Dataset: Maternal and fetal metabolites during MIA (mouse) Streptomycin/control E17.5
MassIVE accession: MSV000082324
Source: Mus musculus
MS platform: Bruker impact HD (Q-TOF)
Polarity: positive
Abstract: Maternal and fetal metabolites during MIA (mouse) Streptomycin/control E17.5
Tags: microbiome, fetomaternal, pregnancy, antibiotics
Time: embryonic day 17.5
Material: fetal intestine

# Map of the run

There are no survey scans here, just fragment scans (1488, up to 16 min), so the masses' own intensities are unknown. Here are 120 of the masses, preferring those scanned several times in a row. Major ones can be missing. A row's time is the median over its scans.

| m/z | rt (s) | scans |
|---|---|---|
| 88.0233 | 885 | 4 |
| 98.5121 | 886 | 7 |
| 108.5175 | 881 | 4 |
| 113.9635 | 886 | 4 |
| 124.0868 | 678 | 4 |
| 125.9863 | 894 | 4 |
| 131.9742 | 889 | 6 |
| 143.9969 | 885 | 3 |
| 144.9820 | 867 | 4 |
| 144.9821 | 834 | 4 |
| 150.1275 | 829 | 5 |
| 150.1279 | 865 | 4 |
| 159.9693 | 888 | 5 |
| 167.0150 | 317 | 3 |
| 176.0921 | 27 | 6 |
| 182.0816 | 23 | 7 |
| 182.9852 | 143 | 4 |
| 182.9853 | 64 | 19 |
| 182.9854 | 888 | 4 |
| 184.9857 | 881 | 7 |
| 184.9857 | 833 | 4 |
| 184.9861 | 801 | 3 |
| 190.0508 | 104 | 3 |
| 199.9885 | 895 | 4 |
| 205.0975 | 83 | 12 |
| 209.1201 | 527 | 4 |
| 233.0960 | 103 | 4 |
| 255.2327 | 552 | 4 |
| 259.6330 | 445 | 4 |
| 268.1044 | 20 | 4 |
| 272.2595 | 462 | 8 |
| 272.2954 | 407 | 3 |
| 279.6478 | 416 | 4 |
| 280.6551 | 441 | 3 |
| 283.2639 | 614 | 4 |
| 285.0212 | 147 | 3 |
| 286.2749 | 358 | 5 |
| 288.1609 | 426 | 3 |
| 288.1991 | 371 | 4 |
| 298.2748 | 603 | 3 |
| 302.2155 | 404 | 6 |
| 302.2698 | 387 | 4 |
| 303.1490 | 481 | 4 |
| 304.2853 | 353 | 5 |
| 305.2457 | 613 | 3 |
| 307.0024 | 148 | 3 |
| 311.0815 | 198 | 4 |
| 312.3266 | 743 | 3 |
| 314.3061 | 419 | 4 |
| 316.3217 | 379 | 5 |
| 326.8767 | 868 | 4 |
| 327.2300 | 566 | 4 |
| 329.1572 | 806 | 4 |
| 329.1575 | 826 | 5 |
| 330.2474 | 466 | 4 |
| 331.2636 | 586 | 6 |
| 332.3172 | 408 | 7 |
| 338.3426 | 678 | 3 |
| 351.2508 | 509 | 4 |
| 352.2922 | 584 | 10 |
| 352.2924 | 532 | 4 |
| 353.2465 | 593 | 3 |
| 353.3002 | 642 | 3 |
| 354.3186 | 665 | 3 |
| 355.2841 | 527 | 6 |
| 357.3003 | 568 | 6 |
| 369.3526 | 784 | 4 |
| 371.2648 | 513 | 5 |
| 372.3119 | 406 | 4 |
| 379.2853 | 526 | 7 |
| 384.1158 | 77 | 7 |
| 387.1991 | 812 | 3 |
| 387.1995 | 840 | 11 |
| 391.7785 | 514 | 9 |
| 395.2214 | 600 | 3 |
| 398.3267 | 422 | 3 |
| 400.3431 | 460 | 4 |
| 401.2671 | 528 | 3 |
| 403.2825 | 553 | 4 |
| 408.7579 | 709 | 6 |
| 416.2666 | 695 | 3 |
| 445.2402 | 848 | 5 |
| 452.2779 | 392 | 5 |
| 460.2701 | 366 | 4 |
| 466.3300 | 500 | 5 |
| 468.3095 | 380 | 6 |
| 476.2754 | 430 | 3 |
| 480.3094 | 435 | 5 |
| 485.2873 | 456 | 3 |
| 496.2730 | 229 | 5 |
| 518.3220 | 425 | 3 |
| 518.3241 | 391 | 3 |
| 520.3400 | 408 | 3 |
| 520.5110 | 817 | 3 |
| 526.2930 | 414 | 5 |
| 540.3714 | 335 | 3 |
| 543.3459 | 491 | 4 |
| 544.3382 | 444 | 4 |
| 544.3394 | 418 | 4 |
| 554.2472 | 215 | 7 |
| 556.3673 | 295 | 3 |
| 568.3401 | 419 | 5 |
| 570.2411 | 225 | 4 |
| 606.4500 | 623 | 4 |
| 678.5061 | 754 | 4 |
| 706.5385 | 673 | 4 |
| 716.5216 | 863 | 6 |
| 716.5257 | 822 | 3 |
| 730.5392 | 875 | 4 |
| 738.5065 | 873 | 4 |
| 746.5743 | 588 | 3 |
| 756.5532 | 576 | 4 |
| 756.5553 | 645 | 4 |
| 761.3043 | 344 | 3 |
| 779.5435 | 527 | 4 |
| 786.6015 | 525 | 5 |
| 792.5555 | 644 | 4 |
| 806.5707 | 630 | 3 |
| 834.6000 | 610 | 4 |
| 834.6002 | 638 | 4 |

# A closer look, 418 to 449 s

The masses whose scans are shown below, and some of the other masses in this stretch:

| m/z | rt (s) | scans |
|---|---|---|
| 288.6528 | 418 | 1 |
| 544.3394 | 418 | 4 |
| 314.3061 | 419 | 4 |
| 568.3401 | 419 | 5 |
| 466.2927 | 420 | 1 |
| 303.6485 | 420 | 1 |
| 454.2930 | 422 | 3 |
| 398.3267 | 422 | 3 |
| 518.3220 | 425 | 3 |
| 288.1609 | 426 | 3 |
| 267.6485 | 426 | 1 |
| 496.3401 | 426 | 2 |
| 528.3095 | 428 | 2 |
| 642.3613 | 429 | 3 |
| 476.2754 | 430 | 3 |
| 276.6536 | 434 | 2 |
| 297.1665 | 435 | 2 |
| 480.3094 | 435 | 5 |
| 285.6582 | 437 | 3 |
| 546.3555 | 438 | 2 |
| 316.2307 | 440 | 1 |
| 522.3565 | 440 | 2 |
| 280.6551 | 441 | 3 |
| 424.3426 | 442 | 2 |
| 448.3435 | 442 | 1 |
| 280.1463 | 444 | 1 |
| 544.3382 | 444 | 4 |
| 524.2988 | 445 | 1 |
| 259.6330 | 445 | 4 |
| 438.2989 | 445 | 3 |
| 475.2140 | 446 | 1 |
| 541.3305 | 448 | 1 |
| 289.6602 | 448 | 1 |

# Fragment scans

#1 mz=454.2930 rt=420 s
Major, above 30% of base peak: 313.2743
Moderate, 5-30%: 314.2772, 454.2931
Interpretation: LPE 16:0, C21H44NO7P, [M+H]+; lysophosphatidylethanolamine by its class-specific fragments.
Peak assignments:
- 313.2743 C19H37O3+
- 454.2931 C21H45NO7P+ (precursor)

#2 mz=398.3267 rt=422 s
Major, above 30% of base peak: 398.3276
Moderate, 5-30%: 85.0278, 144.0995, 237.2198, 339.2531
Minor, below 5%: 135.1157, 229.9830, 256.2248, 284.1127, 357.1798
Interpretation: The ion is C23H44NO4+. Confidence 0.97. Class: Fatty Acyls.
Peak assignments:
- 85.0278 C4H5O2+
- 339.2531 C20H35O4+ (loss of C3H9N)
- 398.3276 C23H44NO4+ (precursor)

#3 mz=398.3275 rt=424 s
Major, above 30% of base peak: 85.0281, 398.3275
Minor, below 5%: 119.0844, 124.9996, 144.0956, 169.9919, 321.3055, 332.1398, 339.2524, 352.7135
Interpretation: The ion is C23H44NO4+. Confidence 0.97. Class: Fatty Acyls.
Peak assignments:
- 85.0281 C4H5O2+
- 339.2524 C20H35O4+ (loss of C3H9N)
- 398.3275 C23H44NO4+ (precursor)

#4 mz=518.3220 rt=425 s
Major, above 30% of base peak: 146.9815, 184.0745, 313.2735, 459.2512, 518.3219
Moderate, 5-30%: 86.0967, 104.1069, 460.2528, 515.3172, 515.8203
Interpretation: The ion is C24H50NNaO7P+. This scan alone may not settle the call.

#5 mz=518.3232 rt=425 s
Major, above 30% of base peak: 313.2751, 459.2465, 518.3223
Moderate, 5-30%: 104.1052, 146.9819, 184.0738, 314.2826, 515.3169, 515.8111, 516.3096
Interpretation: Probably LPC 16:0, C24H50NO7P, as [M+Na]+. Confidence 0.83.
Peak assignments:
- 146.9819 C2H5NaO4P+
- 459.2465 C21H41NaO7P+ (loss of C3H9N)
- 518.3223 C24H50NNaO7P+ (precursor)

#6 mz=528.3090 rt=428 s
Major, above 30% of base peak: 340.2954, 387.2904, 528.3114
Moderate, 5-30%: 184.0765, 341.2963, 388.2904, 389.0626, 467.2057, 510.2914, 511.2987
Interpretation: Ion formula probably C27H47NO7P+.

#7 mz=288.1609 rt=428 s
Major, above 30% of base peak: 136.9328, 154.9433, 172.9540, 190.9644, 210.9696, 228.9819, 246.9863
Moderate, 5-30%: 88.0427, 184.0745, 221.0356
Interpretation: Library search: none. No formula scored well.

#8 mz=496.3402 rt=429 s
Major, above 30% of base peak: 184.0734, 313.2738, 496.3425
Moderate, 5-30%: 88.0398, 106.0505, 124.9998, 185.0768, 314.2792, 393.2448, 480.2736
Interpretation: Appears at about the same time as scan 5, and the two masses fit one molecule, C24H50NO7P, as [M+Na]+ there and [M+H]+ here. Lipid: LPC 16:0 (C24H50NO7P, [M+H]+).
Peak assignments:
- 88.0398 C3H6NO2+
- 106.0505 C3H8NO3+
- 124.9998 C2H6O4P+
- 184.0734 C5H15NO4P+
- 313.2738 C19H37O3+
- 496.3425 C24H51NO7P+ (precursor)

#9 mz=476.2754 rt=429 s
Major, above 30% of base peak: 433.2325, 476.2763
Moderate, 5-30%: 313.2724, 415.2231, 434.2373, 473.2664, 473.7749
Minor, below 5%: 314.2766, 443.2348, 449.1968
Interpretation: Probably LPE 16:0, C21H44NO7P, as [M+Na]+. Confidence 0.78.
Peak assignments:
- 313.2724 C19H37O3+
- 415.2231 C19H37NaO6P+ (loss of C2H7NO)
- 433.2325 C19H39NaO7P+ (loss of C2H5N)

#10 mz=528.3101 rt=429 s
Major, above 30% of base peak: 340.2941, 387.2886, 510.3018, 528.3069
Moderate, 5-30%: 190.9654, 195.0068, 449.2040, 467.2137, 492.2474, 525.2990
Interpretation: Lipid: LPE 22:5 (C27H46NO7P, [M+H]+). The chain is known only by its carbons and double bonds.
Peak assignments:
- 387.2886 C25H39O3+
- 528.3069 C27H47NO7P+ (precursor)

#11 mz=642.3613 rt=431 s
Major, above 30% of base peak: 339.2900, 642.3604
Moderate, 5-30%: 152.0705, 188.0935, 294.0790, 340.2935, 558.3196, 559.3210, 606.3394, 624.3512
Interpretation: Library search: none. No formula scored well. Neutral losses: H2O to 624.3512, 2 H2O to 606.3394. Small ions: 152.0705 C8H10NO2+.

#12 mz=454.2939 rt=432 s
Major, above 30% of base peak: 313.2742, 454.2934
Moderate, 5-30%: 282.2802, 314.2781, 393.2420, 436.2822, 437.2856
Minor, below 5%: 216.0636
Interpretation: LPE 16:0, C21H44NO7P, [M+H]+; lysophosphatidylethanolamine by its class-specific fragments.
Peak assignments:
- 216.0636 C5H15NO6P+
- 282.2802 C18H36NO+
- 313.2742 C19H37O3+
- 436.2822 C21H43NO6P+ (loss of H2O)
- 454.2934 C21H45NO7P+ (precursor)

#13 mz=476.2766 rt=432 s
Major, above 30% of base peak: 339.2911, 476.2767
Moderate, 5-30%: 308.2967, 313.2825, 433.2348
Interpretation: The ion is C21H44NNaO7P+. This scan alone may not settle the call.

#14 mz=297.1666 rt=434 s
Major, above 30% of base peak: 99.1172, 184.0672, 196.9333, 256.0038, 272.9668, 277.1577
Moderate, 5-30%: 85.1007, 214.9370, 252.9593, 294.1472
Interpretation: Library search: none. No formula scored well. Small ions: 99.1172 C7H15+, 85.1007 C6H13+.

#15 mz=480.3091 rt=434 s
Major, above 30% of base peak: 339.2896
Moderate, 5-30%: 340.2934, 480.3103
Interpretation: Lipid: LPE 18:1 (C23H46NO7P, [M+H]+). Double-bond position and branching are not determined.
Peak assignments:
- 339.2896 C21H39O3+
- 480.3103 C23H47NO7P+ (precursor)

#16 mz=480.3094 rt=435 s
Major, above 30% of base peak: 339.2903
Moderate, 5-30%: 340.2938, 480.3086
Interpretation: Fragments are those of a lysophosphatidylethanolamine. Mass fits LPE 18:1, C23H46NO7P, as [M+H]+. Double-bond position and branching are not determined.
Peak assignments:
- 339.2903 C21H39O3+
- 480.3086 C23H47NO7P+ (precursor)

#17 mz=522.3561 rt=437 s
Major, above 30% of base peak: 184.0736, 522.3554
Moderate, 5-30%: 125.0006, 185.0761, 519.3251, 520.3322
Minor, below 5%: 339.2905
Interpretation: Level 3: LPC 18:1 | C26H52NO7P | [M+H]+.
Peak assignments:
- 125.0006 C2H6O4P+
- 184.0736 C5H15NO4P+
- 339.2905 C21H39O3+
- 522.3554 C26H53NO7P+ (precursor)

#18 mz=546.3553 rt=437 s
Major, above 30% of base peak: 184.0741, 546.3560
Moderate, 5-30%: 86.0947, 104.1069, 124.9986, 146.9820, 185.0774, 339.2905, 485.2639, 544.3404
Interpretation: Likely formula C28H52NO7P ([M+H]+, ion C28H53NO7P+). Confidence 0.91. Class: Glycerophospholipids. This scan alone may not settle the call.
Peak assignments:
- 104.1069 C5H14NO+
- 184.0741 C5H15NO4P+
- 339.2905 C21H39O3+
- 546.3560 C28H53NO7P+ (precursor)

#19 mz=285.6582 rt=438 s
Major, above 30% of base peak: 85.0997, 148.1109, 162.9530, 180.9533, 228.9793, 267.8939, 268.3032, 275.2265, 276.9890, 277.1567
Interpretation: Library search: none. No formula scored well.

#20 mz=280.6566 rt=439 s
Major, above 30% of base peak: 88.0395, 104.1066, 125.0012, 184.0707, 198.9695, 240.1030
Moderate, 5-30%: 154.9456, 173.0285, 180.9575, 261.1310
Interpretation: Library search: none. No formula scored well.

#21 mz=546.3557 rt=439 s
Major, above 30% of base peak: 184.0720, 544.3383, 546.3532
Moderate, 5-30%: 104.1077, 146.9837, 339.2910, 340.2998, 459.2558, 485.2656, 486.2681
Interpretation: The ion is C28H53NO7P+. This scan alone may not settle the call.

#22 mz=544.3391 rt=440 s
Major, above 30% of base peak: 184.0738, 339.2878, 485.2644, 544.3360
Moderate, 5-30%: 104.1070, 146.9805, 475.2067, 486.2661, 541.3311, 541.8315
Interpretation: Comes out with scan 17, and together they fit one molecule, C26H52NO7P, as [M+H]+ there and [M+Na]+ here. The ion is then C26H52NNaO7P+.
Peak assignments:
- 104.1070 C5H14NO+
- 485.2644 C23H43NaO7P+ (loss of C3H9N)
- 544.3360 C26H52NNaO7P+ (precursor)

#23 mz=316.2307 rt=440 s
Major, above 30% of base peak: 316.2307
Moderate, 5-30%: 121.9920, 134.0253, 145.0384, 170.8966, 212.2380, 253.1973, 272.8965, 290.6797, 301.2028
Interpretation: Ion formula probably C17H34NO2S+.

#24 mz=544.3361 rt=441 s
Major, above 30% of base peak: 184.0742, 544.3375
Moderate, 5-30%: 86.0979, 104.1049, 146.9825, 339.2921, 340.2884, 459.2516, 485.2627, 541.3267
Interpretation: Appears at about the same time as scan 17, and the two masses fit one molecule, C26H52NO7P, as [M+H]+ there and [M+Na]+ here. The ion is then C26H52NNaO7P+.
Peak assignments:
- 146.9825 C2H5NaO4P+
- 339.2921 C24H37N+•
- 485.2627 C23H43NaO7P+ (loss of C3H9N)
- 544.3375 C26H52NNaO7P+ (precursor)

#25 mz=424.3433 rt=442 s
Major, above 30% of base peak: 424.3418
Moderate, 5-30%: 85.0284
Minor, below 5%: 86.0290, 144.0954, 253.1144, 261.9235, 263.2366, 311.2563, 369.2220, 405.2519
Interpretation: Ion formula probably C25H46NO4+. Confidence 0.79. Class: Fatty Acyls.
Peak assignments:
- 85.0284 C4H5O2+
- 263.2366 C18H31O+
- 424.3418 C25H46NO4+ (precursor)

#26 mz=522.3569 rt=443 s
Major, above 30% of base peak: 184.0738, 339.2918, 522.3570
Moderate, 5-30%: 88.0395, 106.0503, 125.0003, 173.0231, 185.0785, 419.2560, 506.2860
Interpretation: The ion is C26H53NO7P+. Confidence 1.00. Class: Glycerophospholipids.
Peak assignments:
- 88.0395 C3H6NO2+
- 106.0503 C3H8NO3+
- 125.0003 C2H6O4P+
- 184.0738 C5H15NO4P+
- 339.2918 C24H37N+•
- 419.2560 C21H40O6P+
- 522.3570 C26H53NO7P+ (precursor)

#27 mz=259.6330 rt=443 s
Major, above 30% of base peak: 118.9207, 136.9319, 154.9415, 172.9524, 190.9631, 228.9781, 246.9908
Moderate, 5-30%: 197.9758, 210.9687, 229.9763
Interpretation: Reads as inorganic or metal-containing ion. Confidence 0.80.

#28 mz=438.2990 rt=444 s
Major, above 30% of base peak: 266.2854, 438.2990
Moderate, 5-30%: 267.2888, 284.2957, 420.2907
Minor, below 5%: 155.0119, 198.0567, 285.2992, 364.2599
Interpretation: The ion is C21H45NO6P+. This scan alone may not settle the call.

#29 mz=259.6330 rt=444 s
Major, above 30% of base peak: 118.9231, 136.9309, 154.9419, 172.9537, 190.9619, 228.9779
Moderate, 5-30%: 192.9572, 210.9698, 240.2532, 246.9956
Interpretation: Reads as inorganic or metal-containing ion. Confidence 0.80.

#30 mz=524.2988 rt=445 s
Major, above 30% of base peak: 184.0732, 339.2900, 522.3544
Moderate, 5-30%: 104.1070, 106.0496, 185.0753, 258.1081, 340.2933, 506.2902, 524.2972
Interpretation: Tentatively the lipid LPS 18:1 (C24H46NO9P, [M+H]+). This scan alone may not settle the call. Confidence 0.69.
Peak assignments:
- 104.1070 C5H14NO+
- 106.0496 C3H8NO3+
- 184.0732 C5H15NO4P+
- 339.2900 C21H39O3+
- 524.2972 C24H47NO9P+ (precursor)

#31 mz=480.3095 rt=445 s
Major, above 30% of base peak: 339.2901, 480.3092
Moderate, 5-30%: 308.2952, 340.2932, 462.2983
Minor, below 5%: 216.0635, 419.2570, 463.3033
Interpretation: Fragments are those of a lysophosphatidylethanolamine. Mass fits LPE 18:1, C23H46NO7P, as [M+H]+.
Peak assignments:
- 216.0635 C5H15NO6P+
- 308.2952 C20H38NO+
- 339.2901 C21H39O3+
- 419.2570 C21H40O6P+ (loss of C2H7NO)
- 462.2983 C23H45NO6P+ (loss of H2O)
- 480.3092 C23H47NO7P+ (precursor)

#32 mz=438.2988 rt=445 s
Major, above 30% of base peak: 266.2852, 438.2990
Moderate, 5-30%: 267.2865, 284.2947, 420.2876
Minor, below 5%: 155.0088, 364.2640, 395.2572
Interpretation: [M+H]+ of C21H44NO6P. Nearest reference: LPE O-16:1; the fit is partial. Double-bond position and branching are not determined. Belongs to ether lysophosphatidylethanolamine.
Peak assignments:
- 266.2852 C18H36N+
- 284.2947 C18H38NO+
- 420.2876 C21H43NO5P+ (loss of H2O)
- 438.2990 C21H45NO6P+ (precursor)

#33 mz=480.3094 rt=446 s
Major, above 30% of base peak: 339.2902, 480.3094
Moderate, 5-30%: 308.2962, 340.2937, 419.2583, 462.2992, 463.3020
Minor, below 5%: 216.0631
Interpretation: Lipid: LPE 18:1 (C23H46NO7P, [M+H]+).
Peak assignments:
- 216.0631 C5H15NO6P+
- 339.2902 C21H39O3+
- 462.2992 C23H45NO6P+ (loss of H2O)
- 480.3094 C23H47NO7P+ (precursor)

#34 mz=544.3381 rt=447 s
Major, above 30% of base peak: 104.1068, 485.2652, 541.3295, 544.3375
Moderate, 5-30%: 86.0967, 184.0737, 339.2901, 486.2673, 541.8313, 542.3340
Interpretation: Comes out with scan 17, and together they fit one molecule, C26H52NO7P, as [M+H]+ there and [M+Na]+ here. That would make the ion C26H52NNaO7P+.
Peak assignments:
- 86.0967 C5H12N+
- 104.1068 C5H14NO+
- 339.2901 C21H39O3+
- 485.2652 C23H43NaO7P+ (loss of C3H9N)

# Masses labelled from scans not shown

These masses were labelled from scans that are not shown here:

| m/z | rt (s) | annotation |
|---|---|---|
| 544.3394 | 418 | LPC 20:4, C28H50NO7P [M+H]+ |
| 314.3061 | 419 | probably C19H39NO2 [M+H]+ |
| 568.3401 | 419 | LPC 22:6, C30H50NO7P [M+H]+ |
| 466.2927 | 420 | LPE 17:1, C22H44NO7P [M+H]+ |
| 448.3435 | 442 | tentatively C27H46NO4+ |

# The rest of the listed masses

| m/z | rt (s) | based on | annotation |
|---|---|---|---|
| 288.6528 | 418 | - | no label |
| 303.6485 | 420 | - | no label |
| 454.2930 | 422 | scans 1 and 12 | LPE 16:0, C21H44NO7P [M+H]+ |
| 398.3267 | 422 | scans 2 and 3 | C23H44NO4+ |
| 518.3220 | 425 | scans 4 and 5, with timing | probably [M+Na]+ of the molecule that gives 496.3401 (LPC 16:0) |
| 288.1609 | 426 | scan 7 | no label |
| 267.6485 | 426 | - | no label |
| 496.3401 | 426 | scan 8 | LPC 16:0, C24H50NO7P [M+H]+ |
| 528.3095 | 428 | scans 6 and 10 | LPE 22:5, C27H46NO7P [M+H]+ |
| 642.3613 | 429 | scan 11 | no label |
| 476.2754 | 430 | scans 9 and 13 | likely LPE 16:0, C21H44NO7P [M+Na]+ |
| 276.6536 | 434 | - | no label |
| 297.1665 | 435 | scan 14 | no label |
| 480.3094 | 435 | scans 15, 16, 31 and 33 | LPE 18:1, C23H46NO7P [M+H]+ |
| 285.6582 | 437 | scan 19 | no label |
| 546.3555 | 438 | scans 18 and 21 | probably C28H52NO7P [M+H]+ |
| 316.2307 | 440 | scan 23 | tentatively C17H34NO2S+ |
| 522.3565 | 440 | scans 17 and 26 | LPC 18:1, C26H52NO7P [M+H]+ |
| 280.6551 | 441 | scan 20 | no label |
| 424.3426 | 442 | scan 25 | tentatively C25H46NO4+ |
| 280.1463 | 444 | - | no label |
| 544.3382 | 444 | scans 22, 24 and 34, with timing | probably [M+Na]+ of the molecule that gives 522.3565 (LPC 18:1) |
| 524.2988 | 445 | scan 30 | tentatively LPS 18:1, C24H46NO9P [M+H]+ |
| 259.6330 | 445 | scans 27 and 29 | probably an inorganic or metal-containing ion |
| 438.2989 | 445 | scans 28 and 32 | tentatively LPE O-16:1 or an isomer, C21H44NO6P [M+H]+ |
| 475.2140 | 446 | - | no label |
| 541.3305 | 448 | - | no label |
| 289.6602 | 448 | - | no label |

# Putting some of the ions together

- At 426 s, 2 masses probably come from one molecule, LPC 16:0 (C24H50NO7P): 496.3401 [M+H]+ and 518.3220 [M+Na]+.
- At 440 s, 2 masses probably come from one molecule, LPC 18:1 (C26H52NO7P): 522.3565 [M+H]+ and 544.3382 [M+Na]+.